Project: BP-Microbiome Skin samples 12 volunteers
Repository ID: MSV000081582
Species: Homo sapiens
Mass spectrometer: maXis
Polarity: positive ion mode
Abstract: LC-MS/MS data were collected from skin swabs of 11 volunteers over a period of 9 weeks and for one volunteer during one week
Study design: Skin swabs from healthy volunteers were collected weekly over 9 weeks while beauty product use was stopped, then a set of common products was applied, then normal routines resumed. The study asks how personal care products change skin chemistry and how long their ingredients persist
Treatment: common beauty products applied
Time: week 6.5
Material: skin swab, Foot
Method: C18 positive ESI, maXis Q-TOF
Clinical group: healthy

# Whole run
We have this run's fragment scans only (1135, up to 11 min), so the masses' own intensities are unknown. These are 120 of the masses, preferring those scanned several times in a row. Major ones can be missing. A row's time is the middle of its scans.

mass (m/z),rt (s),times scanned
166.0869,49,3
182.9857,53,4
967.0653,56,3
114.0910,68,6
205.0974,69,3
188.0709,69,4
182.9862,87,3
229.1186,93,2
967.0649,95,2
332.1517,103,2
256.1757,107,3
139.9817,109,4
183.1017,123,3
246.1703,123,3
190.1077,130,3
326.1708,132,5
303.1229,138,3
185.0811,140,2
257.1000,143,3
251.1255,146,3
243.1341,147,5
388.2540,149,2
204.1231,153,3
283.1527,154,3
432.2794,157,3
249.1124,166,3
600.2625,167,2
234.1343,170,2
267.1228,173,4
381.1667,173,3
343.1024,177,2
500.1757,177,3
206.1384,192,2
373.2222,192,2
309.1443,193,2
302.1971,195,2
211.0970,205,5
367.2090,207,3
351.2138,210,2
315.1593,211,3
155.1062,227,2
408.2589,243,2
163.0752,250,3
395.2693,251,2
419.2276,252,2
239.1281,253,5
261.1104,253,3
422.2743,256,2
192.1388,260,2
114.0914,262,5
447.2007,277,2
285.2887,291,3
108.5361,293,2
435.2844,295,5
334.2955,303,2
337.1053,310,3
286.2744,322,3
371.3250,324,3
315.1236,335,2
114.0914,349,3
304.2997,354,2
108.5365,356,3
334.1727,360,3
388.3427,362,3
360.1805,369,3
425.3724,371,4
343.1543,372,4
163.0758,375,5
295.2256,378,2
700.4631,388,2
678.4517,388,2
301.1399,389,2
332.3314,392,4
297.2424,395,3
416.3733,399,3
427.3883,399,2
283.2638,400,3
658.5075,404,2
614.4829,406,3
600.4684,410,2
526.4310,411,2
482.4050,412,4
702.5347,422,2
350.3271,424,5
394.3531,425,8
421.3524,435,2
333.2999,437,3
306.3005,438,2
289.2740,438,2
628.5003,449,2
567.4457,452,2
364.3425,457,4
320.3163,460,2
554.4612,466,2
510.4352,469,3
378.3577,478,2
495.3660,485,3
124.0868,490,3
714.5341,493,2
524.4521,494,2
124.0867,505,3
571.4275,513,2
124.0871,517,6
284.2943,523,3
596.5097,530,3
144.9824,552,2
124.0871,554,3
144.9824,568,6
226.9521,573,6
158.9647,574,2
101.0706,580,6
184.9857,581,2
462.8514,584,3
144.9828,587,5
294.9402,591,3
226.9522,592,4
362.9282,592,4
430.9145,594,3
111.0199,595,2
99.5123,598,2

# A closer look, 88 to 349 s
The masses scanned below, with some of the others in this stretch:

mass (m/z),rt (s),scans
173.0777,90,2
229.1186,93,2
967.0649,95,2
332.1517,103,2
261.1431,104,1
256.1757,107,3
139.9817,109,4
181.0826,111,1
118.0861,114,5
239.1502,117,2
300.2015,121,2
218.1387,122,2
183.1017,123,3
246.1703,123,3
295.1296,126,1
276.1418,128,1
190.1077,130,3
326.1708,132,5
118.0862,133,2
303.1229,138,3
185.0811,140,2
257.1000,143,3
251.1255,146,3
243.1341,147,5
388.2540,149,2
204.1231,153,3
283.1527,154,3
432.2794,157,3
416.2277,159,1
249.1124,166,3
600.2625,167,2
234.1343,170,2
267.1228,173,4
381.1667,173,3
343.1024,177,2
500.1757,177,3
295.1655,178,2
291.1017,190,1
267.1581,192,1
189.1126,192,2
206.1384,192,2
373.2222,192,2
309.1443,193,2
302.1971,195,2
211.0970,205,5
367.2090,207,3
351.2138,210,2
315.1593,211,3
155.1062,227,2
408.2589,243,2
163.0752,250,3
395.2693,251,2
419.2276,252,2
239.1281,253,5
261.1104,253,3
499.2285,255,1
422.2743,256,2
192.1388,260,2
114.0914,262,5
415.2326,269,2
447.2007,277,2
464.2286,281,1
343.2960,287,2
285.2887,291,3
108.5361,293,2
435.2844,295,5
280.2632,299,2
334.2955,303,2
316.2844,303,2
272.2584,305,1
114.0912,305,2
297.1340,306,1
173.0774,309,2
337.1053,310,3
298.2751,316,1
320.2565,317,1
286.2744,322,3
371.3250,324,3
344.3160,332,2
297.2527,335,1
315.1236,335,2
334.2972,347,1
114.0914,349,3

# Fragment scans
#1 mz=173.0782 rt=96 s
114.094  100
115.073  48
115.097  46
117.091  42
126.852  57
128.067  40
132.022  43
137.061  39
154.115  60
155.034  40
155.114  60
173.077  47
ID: Ion formula probably C6H14NaO4+. Another ion of the same compound would help confirm this. Much of the strong signal is not assigned to this ion.

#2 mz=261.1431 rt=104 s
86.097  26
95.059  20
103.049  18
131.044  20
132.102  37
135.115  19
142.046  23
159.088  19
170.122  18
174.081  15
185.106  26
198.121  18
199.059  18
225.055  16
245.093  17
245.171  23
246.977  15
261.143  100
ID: The ion is C11H21N2O5+. A better scan would help confirm this.

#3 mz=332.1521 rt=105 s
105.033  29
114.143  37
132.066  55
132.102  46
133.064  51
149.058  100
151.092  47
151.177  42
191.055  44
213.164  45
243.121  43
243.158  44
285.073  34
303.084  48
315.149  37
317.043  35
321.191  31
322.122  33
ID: The ion is C18H22NO5+. A better scan would help confirm this. Much of the strong signal is not assigned to this ion.

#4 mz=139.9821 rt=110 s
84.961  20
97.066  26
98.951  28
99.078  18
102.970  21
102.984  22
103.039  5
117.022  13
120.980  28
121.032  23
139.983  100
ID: Reads as inorganic or metal-containing ion. A better scan would help confirm this.

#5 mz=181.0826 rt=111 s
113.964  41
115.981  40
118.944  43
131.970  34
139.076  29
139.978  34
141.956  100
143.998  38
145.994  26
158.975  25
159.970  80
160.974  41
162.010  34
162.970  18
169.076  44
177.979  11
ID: Reads as inorganic or metal-containing ion. A better scan would help confirm this.

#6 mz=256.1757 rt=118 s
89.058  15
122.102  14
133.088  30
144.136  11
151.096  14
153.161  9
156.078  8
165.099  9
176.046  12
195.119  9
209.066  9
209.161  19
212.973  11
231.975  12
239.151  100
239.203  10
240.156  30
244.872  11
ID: The ion is C10H26NO6+. A better scan would help confirm this.

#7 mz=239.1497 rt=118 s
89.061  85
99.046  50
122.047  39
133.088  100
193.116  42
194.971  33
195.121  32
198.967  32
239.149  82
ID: Ion formula probably C10H23O6+. Much of the strong signal is not assigned to this ion.

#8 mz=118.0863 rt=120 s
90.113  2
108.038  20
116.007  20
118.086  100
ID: Ion formula probably C5H12NO2+. A better scan would help confirm this.

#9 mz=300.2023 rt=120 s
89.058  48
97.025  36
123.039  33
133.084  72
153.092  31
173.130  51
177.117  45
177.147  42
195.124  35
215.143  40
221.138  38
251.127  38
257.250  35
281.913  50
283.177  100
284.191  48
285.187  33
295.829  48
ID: The ion is C12H30NO7+. A better scan would help confirm this. Much of the strong signal is not assigned to this ion.

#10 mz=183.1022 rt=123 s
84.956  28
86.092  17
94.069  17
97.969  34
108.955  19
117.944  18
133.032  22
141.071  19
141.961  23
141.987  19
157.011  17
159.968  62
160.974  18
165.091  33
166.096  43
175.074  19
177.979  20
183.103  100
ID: The ion is C10H15O3+. A better scan would help confirm this. Much of the strong signal is not assigned to this ion.

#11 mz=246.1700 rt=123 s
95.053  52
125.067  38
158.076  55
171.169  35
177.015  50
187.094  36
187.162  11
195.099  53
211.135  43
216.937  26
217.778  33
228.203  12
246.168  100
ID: Ion formula probably C12H24NO4+. A better scan would help confirm this. Much of the strong signal is not assigned to this ion.

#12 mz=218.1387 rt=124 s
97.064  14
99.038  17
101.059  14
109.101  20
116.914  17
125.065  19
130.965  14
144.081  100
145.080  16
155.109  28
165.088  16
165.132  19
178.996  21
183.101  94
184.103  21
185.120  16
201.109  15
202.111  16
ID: The ion is C10H20NO4+.

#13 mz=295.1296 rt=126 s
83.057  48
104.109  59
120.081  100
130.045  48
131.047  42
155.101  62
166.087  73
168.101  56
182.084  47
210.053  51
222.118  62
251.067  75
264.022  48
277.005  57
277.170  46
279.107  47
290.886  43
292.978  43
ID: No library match. Ranked ion formulas (unconfirmed): C14H19N2O5+ 0.09. Losses from the precursor: C5H7NO3 to 166.087. By mass alone: 120.081 C8H10N+. Commonly read as 120.081 (phenylalanine immonium), though other structures fit.

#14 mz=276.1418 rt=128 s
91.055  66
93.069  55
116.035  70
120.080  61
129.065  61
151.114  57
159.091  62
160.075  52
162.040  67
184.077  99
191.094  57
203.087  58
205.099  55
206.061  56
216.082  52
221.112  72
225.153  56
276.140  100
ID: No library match. No formula scored well. By mass alone: 91.055 C7H7+. Commonly read as 91.055 (benzyl or tropylium), though other structures fit.

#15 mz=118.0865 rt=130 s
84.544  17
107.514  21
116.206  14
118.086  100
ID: Ion formula probably C5H12NO2+. A better scan would help confirm this.

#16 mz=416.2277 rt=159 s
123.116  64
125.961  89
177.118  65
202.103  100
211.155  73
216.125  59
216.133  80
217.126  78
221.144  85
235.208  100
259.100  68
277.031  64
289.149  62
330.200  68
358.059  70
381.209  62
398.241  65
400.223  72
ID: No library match. No formula scored well.

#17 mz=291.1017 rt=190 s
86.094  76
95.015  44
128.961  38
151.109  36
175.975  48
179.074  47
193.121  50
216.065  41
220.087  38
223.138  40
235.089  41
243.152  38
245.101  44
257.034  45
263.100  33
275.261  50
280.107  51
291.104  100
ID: Ion formula probably C19H15O3+. Another ion of the same compound would help confirm this. Much of the strong signal is not assigned to this ion.

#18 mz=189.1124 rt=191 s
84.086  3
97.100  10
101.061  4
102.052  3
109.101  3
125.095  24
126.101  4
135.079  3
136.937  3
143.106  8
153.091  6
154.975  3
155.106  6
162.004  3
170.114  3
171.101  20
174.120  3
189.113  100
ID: [M+H]+ of C9H16O4; best candidate, uncertain: Azelaic acid, O=C(O)CCCCCCCC(=O)O. Class: Fatty Acyls.
Annotated peaks:
  189.113 = C9H17O4+ (precursor)
  171.101 = C9H15O3+ (loss of H2O)
  153.091 = C9H13O2+ (loss of 2 H2O)
  143.106 = C8H15O2+ (loss of CH2O2)
  135.079 = C9H11O+ (loss of 3 H2O)
  125.095 = C8H13O+ (loss of CH2O2 + H2O)
  109.101 = C8H13+ (loss of CH4O4)
  101.061 = C5H9O2+ (loss of C4H8O2)
  97.100 = C7H13+ (loss of C2H4O4)
Chance of each structure for C9H16O4 [M+H]+:
  0.65 Azelaic acid, O=C(O)CCCCCCCC(=O)O
  0.35 not listed

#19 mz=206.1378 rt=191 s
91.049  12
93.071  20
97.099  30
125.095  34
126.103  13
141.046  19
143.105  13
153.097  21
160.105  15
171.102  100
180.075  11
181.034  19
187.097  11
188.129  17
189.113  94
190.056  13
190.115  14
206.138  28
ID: Elutes with scan 18, and the two masses fit one molecule, C9H16O4, as [M+H]+ there and [M+NH4]+ here. So this ion is probably C9H20NO4+.
Annotated peaks:
  206.138 = C9H20NO4+ (precursor)
  189.113 = C9H17O4+ (loss of NH3)
  188.129 = C9H18NO3+ (loss of H2O)
  171.102 = C9H15O3+ (loss of H2O + NH3)
  125.095 = C8H13O+

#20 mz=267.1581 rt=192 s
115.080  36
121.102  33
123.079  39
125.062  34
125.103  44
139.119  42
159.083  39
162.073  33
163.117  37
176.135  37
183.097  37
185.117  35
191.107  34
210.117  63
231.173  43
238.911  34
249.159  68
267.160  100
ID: Ion formula probably C15H23O4+. A better scan would help confirm this. Much of the strong signal is not assigned to this ion.

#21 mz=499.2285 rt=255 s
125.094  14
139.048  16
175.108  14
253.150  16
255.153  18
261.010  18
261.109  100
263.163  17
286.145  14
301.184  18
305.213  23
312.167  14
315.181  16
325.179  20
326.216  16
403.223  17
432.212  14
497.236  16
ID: C26H36NaO8+; most likely C13H18O4 as [2M+Na]+. No structure assigned. Class: Benzene and substituted derivatives. Another ion of the same compound would help confirm this.
Annotated peaks:
  403.223 = C25H32NaO3+ (loss of CH4O5)
  315.181 = C16H27O6+
  305.213 = C19H29O3+
  261.109 = C13H18NaO4+
  175.108 = C10H16NaO+
  125.094 = C6H14NaO+

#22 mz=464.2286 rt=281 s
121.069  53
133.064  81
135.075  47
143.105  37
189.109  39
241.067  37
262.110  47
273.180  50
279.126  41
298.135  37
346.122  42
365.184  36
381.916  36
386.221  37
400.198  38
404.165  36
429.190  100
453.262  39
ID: Ion formula probably C24H34NO8+. Another ion of the same compound would help confirm this. Much of the strong signal is not assigned to this ion.

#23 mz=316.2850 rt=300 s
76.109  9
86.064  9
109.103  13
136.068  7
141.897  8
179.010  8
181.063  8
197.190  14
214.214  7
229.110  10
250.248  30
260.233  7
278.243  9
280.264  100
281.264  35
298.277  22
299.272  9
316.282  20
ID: The ion is C18H38NO3+.
Annotated peaks:
  316.282 = C18H38NO3+ (precursor)
  280.264 = C18H34NO+ (loss of 2 H2O)
  197.190 = C13H25O+

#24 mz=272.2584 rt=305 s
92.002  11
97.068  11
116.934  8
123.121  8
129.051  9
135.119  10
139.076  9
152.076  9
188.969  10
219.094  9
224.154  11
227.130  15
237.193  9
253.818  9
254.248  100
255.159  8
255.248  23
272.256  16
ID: The ion is C16H34NO2+.
Annotated peaks:
  272.256 = C16H34NO2+ (precursor)
  254.248 = C16H32NO+ (loss of H2O)

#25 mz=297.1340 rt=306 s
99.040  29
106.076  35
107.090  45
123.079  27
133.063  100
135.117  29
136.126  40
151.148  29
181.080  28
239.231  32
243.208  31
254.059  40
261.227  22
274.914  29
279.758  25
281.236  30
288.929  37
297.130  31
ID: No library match. No formula scored well. By mass alone: 151.148 C11H19+, 135.117 C10H15+.

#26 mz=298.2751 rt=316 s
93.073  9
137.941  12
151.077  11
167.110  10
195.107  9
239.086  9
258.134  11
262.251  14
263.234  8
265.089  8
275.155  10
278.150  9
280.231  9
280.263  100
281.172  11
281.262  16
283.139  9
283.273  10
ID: The ion is C18H36NO2+.
Annotated peaks:
  280.263 = C18H34NO+ (loss of H2O)
  262.251 = C18H32N+ (loss of 2 H2O)
Chance of each structure for C18H35NO2 [M+H]+:
  0.13 Cassine, CC(=O)CCCCCCCCCCC1CCC(O)C(C)N1
  0.87 not listed

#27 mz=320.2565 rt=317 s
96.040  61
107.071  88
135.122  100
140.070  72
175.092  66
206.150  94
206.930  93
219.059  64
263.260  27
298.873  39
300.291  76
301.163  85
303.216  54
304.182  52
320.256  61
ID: Ion formula probably C18H35NNaO2+. Another ion of the same compound would help confirm this.

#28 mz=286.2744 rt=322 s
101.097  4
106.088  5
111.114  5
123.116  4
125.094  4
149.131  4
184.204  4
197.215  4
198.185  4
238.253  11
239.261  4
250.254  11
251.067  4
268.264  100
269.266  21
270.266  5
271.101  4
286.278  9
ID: C17H36NO2+; most likely C17H35NO2 as [M+H]+. No structure assigned.
Annotated peaks:
  268.264 = C17H34NO+ (loss of H2O)
  250.254 = C17H32N+ (loss of 2 H2O)
  238.253 = C16H32N+ (loss of CH4O2)
  198.185 = C12H24NO+ (loss of C5H12O)
  123.116 = C9H15+
  101.097 = C6H13O+

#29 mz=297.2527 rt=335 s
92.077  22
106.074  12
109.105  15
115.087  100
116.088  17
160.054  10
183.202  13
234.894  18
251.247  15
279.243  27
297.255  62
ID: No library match. Ranked ion formulas (unconfirmed): C17H33N2O2+ 0.78. Top candidate: [M+H]+ of C17H32N2O2. Under C17H33N2O2+: fragment formulas: 279.243 C17H31N2O+, 251.247 C16H31N2+, 115.087 C5H11N2O+. Losses from the precursor: H2O to 279.243, CH2O2 to 251.247.

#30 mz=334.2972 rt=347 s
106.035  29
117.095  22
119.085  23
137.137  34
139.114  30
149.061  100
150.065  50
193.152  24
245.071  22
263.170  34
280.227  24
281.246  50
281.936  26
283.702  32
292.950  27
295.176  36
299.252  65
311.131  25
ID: Ion formula probably C18H40NO4+. A better scan would help confirm this. Much of the strong signal is not assigned to this ion.

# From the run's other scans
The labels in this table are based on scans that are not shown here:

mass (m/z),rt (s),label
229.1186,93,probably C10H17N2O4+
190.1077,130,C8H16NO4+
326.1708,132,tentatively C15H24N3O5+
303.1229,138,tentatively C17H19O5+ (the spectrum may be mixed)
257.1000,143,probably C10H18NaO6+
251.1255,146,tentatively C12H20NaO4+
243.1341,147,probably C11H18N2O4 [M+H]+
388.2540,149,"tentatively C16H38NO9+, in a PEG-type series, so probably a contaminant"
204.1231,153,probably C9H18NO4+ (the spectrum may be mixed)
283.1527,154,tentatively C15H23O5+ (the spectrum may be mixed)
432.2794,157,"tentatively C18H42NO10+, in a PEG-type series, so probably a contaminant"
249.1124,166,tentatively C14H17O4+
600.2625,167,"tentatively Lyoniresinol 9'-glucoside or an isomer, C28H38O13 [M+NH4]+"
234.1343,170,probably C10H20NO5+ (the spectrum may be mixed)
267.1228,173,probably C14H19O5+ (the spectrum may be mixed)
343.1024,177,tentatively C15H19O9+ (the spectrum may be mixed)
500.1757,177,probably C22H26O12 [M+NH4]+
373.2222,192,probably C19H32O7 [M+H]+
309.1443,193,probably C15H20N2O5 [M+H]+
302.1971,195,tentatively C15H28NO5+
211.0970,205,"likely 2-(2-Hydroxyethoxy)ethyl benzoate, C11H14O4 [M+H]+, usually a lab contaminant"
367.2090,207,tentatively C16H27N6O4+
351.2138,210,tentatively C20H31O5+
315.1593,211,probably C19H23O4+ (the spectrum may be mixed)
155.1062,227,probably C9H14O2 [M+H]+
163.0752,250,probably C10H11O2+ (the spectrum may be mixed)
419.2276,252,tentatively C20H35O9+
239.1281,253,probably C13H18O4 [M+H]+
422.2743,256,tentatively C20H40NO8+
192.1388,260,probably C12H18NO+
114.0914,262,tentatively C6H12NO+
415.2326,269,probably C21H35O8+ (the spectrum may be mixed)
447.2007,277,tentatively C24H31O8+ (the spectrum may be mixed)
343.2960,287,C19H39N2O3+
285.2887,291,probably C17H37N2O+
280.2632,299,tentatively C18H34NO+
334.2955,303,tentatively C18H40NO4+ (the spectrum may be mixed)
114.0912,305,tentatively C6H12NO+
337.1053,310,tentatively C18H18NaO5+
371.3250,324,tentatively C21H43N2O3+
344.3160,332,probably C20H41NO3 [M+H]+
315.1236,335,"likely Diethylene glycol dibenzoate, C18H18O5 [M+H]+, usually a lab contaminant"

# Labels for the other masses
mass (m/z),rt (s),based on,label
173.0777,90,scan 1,tentatively C6H14NaO4+ (the spectrum may be mixed)
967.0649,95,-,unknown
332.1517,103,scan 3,probably C18H22NO5+ (the spectrum may be mixed)
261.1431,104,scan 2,probably C11H21N2O5+
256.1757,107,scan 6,"probably C10H26NO6+, in a PEG-type series, so probably a contaminant"
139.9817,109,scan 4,probably an inorganic or metal-containing ion
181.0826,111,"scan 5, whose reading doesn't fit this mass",unknown
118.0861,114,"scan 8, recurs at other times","tentatively C5H12NO2+ (perhaps background, or a peak's tail)"
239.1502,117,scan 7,tentatively C10H23O6+ (the spectrum may be mixed)
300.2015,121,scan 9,"probably C12H30NO7+ (the spectrum may be mixed), in a PEG-type series, so probably a contaminant"
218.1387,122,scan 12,probably C10H20NO4+
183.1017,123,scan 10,probably C10H15O3+ (the spectrum may be mixed)
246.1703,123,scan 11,tentatively C12H24NO4+ (the spectrum may be mixed)
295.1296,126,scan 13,unknown
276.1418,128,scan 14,unknown
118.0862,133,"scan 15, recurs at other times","tentatively C5H12NO2+ (perhaps background, or a peak's tail)"
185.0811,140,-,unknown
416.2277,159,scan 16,unknown
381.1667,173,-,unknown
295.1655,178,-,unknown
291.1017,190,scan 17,tentatively C19H15O3+ (the spectrum may be mixed)
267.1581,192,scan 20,tentatively C15H23O4+ (the spectrum may be mixed)
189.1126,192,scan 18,"tentatively Azelaic acid, C9H16O4 [M+H]+"
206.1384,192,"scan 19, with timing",probably [M+NH4]+ of the molecule that gives 189.1126 (tentatively Azelaic acid)
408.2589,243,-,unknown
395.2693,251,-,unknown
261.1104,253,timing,probably [M+Na]+ of the molecule that gives 239.1281 (C13H18O4)
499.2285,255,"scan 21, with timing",probably [2M+Na]+ of the molecule that gives 239.1281 (C13H18O4)
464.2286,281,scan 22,tentatively C24H34NO8+ (the spectrum may be mixed)
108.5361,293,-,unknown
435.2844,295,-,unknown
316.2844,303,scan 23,C18H38NO3+
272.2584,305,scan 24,C16H34NO2+
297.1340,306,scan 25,unknown
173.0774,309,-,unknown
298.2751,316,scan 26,C18H36NO2+
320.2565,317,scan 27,tentatively C18H35NNaO2+
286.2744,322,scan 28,probably C17H35NO2 [M+H]+
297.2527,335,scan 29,unknown
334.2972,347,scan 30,tentatively C18H40NO4+ (the spectrum may be mixed)
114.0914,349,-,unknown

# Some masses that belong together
- At 192 s, 2 masses probably come from one molecule, tentatively Azelaic acid (C9H16O4): 189.1126 [M+H]+ and 206.1384 [M+NH4]+.
- At 253 s, 3 masses probably come from one molecule, C13H18O4: 239.1281 [M+H]+, 261.1104 [M+Na]+ and 499.2285 [2M+Na]+.